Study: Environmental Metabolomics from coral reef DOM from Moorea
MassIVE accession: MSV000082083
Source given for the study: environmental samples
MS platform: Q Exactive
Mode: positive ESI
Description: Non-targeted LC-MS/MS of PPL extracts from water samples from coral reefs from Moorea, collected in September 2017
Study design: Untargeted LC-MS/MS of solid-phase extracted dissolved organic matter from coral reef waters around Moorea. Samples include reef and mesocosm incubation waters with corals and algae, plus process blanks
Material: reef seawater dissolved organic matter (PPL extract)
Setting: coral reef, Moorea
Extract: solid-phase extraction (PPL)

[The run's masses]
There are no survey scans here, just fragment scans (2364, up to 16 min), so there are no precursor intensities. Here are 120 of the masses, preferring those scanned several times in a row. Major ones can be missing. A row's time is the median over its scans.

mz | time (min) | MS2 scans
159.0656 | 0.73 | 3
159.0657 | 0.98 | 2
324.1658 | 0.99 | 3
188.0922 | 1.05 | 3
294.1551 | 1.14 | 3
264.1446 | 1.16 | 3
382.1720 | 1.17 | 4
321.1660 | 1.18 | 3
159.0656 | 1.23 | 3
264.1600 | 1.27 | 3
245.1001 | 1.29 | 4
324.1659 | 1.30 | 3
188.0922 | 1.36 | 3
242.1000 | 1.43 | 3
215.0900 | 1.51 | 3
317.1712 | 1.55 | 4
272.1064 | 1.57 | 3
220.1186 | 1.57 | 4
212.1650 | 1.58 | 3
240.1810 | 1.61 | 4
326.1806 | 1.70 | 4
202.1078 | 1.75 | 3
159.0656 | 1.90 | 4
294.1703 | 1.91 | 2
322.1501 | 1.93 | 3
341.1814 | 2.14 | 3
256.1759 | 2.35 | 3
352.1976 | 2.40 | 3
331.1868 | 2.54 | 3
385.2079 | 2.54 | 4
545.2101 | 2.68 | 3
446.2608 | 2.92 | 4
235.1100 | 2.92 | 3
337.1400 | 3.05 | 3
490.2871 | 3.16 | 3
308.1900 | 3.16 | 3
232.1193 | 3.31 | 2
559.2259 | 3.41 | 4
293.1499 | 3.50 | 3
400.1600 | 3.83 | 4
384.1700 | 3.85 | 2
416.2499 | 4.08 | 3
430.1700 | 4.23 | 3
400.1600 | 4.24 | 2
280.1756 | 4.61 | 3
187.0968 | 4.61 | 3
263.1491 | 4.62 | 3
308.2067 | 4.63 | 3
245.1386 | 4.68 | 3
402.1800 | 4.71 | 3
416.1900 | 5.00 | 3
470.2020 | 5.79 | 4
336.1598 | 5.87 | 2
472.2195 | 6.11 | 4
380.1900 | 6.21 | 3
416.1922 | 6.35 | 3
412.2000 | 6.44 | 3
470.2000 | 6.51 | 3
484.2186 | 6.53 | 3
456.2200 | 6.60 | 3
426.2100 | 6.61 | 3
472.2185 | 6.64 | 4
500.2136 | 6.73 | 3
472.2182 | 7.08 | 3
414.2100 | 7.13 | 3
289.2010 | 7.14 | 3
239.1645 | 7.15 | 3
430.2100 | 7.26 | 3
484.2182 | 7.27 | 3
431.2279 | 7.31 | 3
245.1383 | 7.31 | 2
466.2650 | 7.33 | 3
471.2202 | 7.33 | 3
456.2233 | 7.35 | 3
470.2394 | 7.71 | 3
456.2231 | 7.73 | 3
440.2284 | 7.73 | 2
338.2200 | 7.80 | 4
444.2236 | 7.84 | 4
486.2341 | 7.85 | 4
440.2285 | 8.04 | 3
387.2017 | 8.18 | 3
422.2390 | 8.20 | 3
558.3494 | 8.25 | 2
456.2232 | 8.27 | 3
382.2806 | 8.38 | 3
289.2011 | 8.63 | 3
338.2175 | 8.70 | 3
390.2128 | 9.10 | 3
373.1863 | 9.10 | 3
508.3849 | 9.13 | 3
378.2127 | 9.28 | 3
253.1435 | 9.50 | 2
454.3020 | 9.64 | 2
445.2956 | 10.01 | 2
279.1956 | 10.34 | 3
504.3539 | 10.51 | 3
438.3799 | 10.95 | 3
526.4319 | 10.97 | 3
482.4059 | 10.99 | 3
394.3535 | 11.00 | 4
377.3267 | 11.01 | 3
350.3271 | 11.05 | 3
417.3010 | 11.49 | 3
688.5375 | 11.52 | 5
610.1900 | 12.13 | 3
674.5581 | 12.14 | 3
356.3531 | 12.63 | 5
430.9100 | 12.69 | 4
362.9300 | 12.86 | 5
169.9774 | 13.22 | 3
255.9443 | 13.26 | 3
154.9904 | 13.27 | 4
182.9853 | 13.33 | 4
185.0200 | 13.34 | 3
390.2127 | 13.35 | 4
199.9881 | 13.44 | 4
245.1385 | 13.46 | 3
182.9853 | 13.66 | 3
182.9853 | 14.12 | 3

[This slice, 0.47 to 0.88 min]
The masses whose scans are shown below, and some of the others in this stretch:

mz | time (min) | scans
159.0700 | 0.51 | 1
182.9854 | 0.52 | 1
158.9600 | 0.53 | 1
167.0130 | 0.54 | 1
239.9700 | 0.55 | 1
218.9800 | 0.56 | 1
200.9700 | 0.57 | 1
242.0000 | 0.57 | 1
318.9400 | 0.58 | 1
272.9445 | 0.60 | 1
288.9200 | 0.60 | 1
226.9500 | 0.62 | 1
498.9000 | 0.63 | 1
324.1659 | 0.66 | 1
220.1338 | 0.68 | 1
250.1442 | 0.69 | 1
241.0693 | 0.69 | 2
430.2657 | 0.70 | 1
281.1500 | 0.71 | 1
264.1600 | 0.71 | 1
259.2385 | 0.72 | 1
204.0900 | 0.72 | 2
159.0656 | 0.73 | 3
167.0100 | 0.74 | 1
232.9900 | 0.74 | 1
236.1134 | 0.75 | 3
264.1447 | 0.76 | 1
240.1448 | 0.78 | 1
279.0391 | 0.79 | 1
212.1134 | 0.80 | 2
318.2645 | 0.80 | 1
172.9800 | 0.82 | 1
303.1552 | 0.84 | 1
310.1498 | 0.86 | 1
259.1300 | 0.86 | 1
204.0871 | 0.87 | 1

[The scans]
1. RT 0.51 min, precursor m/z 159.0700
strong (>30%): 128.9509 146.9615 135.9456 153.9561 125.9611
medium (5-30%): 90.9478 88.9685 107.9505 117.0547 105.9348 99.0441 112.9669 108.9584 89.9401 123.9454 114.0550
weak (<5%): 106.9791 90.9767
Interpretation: Reads as inorganic or metal-containing ion. Confidence 0.80.

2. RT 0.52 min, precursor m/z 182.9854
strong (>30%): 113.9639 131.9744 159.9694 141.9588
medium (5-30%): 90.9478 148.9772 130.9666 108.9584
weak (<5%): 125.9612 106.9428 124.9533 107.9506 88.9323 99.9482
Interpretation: Reads as inorganic or metal-containing ion. Confidence 0.80.

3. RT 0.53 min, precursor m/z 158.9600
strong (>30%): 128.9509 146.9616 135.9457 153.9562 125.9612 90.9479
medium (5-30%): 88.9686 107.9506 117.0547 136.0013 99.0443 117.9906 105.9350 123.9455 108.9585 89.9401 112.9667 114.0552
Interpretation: Reads as inorganic or metal-containing ion. Confidence 0.80.

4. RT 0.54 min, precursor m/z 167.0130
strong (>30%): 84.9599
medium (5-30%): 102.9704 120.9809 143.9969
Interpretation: Reads as inorganic or metal-containing ion. Confidence 0.80.

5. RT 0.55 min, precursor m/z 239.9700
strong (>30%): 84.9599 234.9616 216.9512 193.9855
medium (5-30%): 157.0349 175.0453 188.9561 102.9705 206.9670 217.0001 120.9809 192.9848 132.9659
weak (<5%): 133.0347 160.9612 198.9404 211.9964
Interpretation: Reads as inorganic or metal-containing ion. Confidence 0.80.

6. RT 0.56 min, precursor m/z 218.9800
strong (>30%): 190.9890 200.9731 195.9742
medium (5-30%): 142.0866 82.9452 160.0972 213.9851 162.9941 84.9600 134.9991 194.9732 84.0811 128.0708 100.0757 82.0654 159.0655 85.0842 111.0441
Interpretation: Reads as inorganic or metal-containing ion. A better scan would help confirm this. Confidence 0.78.

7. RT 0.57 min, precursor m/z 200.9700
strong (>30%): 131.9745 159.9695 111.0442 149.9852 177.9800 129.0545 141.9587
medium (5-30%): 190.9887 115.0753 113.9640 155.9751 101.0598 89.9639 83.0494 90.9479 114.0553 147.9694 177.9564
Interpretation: Likely iron adduct ion: FeC3H8NO4Na+. A better scan would help confirm this. Confidence 0.92.

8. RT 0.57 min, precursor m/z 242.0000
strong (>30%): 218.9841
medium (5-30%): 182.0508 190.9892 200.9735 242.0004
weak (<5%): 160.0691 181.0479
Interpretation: Reads as inorganic or metal-containing ion. Confidence 0.80.

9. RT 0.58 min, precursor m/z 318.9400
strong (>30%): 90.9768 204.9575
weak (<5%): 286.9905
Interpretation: Reads as inorganic or metal-containing ion. A better scan would help confirm this. Confidence 0.78.

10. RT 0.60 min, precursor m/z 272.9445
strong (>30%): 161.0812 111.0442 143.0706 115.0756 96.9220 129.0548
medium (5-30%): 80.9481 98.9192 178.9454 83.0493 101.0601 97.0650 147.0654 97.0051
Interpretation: Reads as inorganic or metal-containing ion. A better scan would help confirm this. Confidence 0.78.

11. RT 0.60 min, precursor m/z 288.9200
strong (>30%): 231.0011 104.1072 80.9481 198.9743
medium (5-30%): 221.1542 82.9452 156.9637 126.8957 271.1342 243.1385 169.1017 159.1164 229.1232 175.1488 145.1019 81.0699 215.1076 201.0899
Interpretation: Reads as inorganic or metal-containing ion. A better scan would help confirm this. Confidence 0.77.

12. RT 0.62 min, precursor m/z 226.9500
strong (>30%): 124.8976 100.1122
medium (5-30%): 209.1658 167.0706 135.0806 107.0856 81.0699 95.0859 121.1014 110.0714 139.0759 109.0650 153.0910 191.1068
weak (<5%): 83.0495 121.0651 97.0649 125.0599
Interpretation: Reads as salt cluster ion. A better scan would help confirm this. Confidence 0.78.

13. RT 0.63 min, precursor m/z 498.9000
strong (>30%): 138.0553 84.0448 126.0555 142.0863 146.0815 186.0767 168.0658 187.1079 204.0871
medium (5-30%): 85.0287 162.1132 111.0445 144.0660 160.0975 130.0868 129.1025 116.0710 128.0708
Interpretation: Reads as salt cluster ion. A better scan would help confirm this. Confidence 0.59.

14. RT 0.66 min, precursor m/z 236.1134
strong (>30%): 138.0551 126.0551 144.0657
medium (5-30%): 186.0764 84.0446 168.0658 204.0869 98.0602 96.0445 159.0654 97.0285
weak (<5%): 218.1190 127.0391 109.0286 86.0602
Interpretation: Likely Methyl 2-acetamido-2-deoxy-glucopyranoside, COC1OC(CO)C(O)C(O)C1NC(C)=O or a close isomer (C9H17NO6, [M+H]+). Confidence 0.77. Likely class: Organooxygen compounds.
Peaks:
- 84.0446: C4H6NO+
- 96.0445: C5H6NO+
- 97.0285: C5H5O2+
- 98.0602: C5H8NO+
- 126.0551: C6H8NO2+
- 138.0551: C7H8NO2+
- 144.0657: C6H10NO3+ (C3H8O3 lost)
- 159.0654: C7H11O4+ (C2H7NO2 lost)
- 168.0658: C8H10NO3+
- 186.0764: C8H12NO4+
- 204.0869: C8H14NO5+ (CH4O lost)

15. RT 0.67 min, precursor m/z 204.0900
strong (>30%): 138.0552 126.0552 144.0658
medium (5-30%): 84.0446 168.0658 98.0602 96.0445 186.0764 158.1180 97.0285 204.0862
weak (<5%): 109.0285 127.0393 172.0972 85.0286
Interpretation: By mass alone: 138.0552 C7H8NO2+, 98.0602 C5H8NO+, 96.0445 C5H6NO+, 84.0446 C4H6NO+. Often a marker: 84.0446 (glutamate or glutamine fragment); isomers are possible.

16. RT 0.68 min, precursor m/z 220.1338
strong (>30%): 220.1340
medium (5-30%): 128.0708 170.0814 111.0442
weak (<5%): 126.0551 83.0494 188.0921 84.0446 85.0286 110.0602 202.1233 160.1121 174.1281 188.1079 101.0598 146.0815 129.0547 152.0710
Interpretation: Likely formula C13H17NO2 ([M+H]+, ion C13H18NO2+). Confidence 0.77.
Peaks:
- 83.0494: C5H7O+
- 84.0446: C4H6NO+
- 85.0286: C4H5O2+
- 101.0598: C5H9O2+
- 110.0602: C6H8NO+
- 111.0442: C6H7O2+
- 126.0551: C6H8NO2+ (C7H10 lost)
- 128.0708: C6H10NO2+ (C7H8 lost)
- 152.0710: C8H10NO2+ (C5H8 lost)
- 160.1121: C11H14N+ (C2H4O2 lost)
- 174.1281: C12H16N+ (CH2O2 lost)
- 188.1079: C12H14NO+ (CH4O lost)
- 202.1233: C13H16NO+ (H2O lost)
- 220.1340: precursor

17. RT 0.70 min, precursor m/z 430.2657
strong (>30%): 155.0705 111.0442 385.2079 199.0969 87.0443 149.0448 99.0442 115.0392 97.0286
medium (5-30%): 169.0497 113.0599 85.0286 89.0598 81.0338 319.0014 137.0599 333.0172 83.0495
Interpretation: Likely formula C18H36O10 ([M+NH4]+, ion C18H40NO10+). A better scan would help confirm this. Confidence 0.86.
Peaks:
- 81.0338: C5H5O+
- 83.0495: C5H7O+
- 85.0286: C4H5O2+
- 87.0443: C4H7O2+
- 89.0598: C4H9O2+
- 97.0286: C5H5O2+
- 99.0442: C5H7O2+
- 111.0442: C6H7O2+
- 113.0599: C6H9O2+
- 115.0392: C5H7O3+
- 137.0599: C8H9O2+
- 149.0448: C5H9O5+
- 155.0705: C8H11O3+
- 169.0497: C8H9O4+
- 199.0969: C10H15O4+
- 385.2079: C16H33O10+ (C2H7N lost)

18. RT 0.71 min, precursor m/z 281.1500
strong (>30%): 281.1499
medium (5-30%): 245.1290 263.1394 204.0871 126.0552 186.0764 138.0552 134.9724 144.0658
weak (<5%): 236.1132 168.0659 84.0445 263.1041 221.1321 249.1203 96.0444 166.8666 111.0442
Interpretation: Ion formula probably C14H21N2O4+. Confidence 0.76.
Peaks:
- 84.0445: C4H6NO+
- 126.0552: C6H8NO2+
- 138.0552: C7H8NO2+
- 144.0658: C6H10NO3+
- 168.0659: C8H10NO3+
- 186.0764: C8H12NO4+ (C6H9N lost)
- 245.1290: C14H17N2O2+ (2 H2O lost)
- 263.1394: C14H19N2O3+ (H2O lost)
- 281.1499: precursor

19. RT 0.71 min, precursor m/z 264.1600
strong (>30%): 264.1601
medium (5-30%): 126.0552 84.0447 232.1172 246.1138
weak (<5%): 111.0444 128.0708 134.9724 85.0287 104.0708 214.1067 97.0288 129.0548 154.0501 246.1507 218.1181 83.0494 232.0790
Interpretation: Ion formula probably C15H22NO3+. Confidence 0.76.
Peaks:
- 83.0494: C5H7O+
- 84.0447: C4H6NO+
- 85.0287: C4H5O2+
- 97.0288: C5H5O2+
- 104.0708: C4H10NO2+
- 111.0444: C6H7O2+
- 126.0552: C6H8NO2+
- 128.0708: C6H10NO2+
- 129.0548: C6H9O3+
- 154.0501: C7H8NO3+
- 218.1181: C13H16NO2+ (C2H6O lost)
- 264.1601: precursor

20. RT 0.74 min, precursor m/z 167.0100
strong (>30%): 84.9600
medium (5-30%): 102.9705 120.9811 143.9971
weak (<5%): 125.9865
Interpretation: Likely calcium adduct ion: CaC3H8N2O2Na+. Confidence 0.86.

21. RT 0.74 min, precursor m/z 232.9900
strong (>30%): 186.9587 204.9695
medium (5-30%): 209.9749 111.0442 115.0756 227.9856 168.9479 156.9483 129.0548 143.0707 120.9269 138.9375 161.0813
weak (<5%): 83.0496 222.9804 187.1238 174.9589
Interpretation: Reads as inorganic or metal-containing ion. Confidence 0.80.

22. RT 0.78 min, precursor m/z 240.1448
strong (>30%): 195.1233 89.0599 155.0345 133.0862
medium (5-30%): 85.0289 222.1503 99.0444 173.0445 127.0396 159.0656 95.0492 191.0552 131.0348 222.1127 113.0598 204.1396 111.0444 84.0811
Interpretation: Composition C9H22NO6+; not identified further. A better scan would help confirm this. Confidence 0.94.
Peaks:
- 85.0289: C4H5O2+
- 89.0599: C4H9O2+
- 95.0492: C6H7O+
- 99.0444: C5H7O2+
- 111.0444: C6H7O2+
- 113.0598: C6H9O2+
- 127.0396: C6H7O3+
- 131.0348: C5H7O4+
- 133.0862: C6H13O3+
- 159.0656: C7H11O4+
- 195.1233: C8H19O5+ (CH3NO lost)

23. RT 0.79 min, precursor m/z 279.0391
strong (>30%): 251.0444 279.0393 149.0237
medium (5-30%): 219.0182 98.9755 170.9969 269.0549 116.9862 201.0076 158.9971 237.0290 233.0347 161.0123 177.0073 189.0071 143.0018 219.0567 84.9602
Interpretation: Likely calcium adduct ion: CaC8H15O8+. Confidence 0.87.

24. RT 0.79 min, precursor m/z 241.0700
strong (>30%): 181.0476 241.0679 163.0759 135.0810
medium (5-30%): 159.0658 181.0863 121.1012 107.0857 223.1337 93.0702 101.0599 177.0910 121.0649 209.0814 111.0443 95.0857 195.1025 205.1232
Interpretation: By mass alone: 159.0658 C7H11O4+, 135.0810 C9H11O+, 121.0649 C8H9O+, 111.0443 C6H7O2+, 107.0857 C8H11+, 101.0599 C5H9O2+, 95.0857 C7H11+, 93.0702 C7H9+.

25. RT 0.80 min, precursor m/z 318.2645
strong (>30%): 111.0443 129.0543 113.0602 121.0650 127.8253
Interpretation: Ion formula probably C17H36NO4+. Confidence 0.62.
Chance of each structure for C17H32O4 [M+NH4]+:
- 6-oxo-6-undecoxyhexanoic acid, CCCCCCCCCCCOC(=O)CCCCC(=O)O (in silico) 0.07
- 6-(9-methyldecoxy)-6-oxohexanoic acid, CC(C)CCCCCCCCOC(=O)CCCCC(=O)O 0.06
- 6-O-decyl 1-O-methyl hexanedioate, CCCCCCCCCCOC(=O)CCCCC(=O)OC (in silico) 0.03
- other 0.84
Peaks:
- 111.0443: C6H7O2+
- 113.0602: C6H9O2+
- 121.0650: C8H9O+
- 129.0543: C6H9O3+

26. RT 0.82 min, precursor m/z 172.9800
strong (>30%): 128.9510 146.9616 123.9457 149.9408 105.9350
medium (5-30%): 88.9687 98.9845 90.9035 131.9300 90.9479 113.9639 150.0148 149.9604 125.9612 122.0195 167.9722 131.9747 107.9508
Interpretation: Reads as inorganic or metal-containing ion. Confidence 0.80.

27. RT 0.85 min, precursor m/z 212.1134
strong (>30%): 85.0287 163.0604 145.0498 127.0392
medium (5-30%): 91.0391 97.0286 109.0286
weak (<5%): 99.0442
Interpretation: [M+NH4]+ of C7H14O6; a weak lead is Methyl beta-galactoside, COC1OC(CO)C(O)C(O)C1O or something close to it. Confidence 0.51. Likely class: Organooxygen compounds.
Peaks:
- 85.0287: C4H5O2+
- 91.0391: C3H7O3+
- 97.0286: C5H5O2+
- 99.0442: C5H7O2+
- 109.0286: C6H5O2+
- 127.0392: C6H7O3+
- 145.0498: C6H9O4+
- 163.0604: C6H11O5+

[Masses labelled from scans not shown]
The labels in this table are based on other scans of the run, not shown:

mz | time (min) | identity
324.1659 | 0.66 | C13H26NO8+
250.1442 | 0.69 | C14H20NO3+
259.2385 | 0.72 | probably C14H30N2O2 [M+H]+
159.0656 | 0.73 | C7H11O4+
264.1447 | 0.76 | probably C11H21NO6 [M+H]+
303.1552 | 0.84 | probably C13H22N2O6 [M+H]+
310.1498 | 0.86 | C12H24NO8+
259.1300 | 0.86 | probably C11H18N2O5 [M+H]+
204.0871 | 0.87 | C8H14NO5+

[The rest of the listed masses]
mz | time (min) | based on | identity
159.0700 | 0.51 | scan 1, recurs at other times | probably an inorganic or metal-containing ion (perhaps background, or a peak's tail)
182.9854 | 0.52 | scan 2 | probably an inorganic or metal-containing ion
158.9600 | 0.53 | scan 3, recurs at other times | probably an inorganic or metal-containing ion (perhaps background, or a peak's tail)
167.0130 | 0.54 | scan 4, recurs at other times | probably an inorganic or metal-containing ion (perhaps background, or a peak's tail)
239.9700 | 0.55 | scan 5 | probably an inorganic or metal-containing ion
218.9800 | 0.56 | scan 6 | probably an inorganic or metal-containing ion
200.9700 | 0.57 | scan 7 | probably an iron adduct ion
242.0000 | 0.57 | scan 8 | probably an inorganic or metal-containing ion
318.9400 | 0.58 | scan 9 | probably an inorganic or metal-containing ion
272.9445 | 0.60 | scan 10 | probably an inorganic or metal-containing ion
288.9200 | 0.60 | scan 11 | probably an inorganic or metal-containing ion
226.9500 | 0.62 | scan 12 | probably a salt cluster ion
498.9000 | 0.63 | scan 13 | probably a salt cluster ion
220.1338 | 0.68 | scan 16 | probably C13H17NO2 [M+H]+
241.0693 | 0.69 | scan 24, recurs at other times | unknown (perhaps background, or a peak's tail)
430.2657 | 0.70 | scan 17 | probably C18H36O10 [M+NH4]+
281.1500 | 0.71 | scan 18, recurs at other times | tentatively C14H21N2O4+ (perhaps background, or a peak's tail)
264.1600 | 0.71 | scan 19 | tentatively C15H22NO3+
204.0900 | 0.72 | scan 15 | unknown
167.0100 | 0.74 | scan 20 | probably a calcium adduct ion
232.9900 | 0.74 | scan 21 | probably an inorganic or metal-containing ion
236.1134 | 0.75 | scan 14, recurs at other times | likely Methyl 2-acetamido-2-deoxy-glucopyranoside or an isomer, C9H17NO6 [M+H]+ (perhaps background, or a peak's tail)
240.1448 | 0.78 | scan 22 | probably C9H22NO6+
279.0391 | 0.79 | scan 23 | probably a calcium adduct ion
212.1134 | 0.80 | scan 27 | tentatively Methyl beta-galactoside or an isomer, C7H14O6 [M+NH4]+
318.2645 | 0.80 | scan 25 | tentatively C17H36NO4+
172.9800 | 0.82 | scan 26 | probably an inorganic or metal-containing ion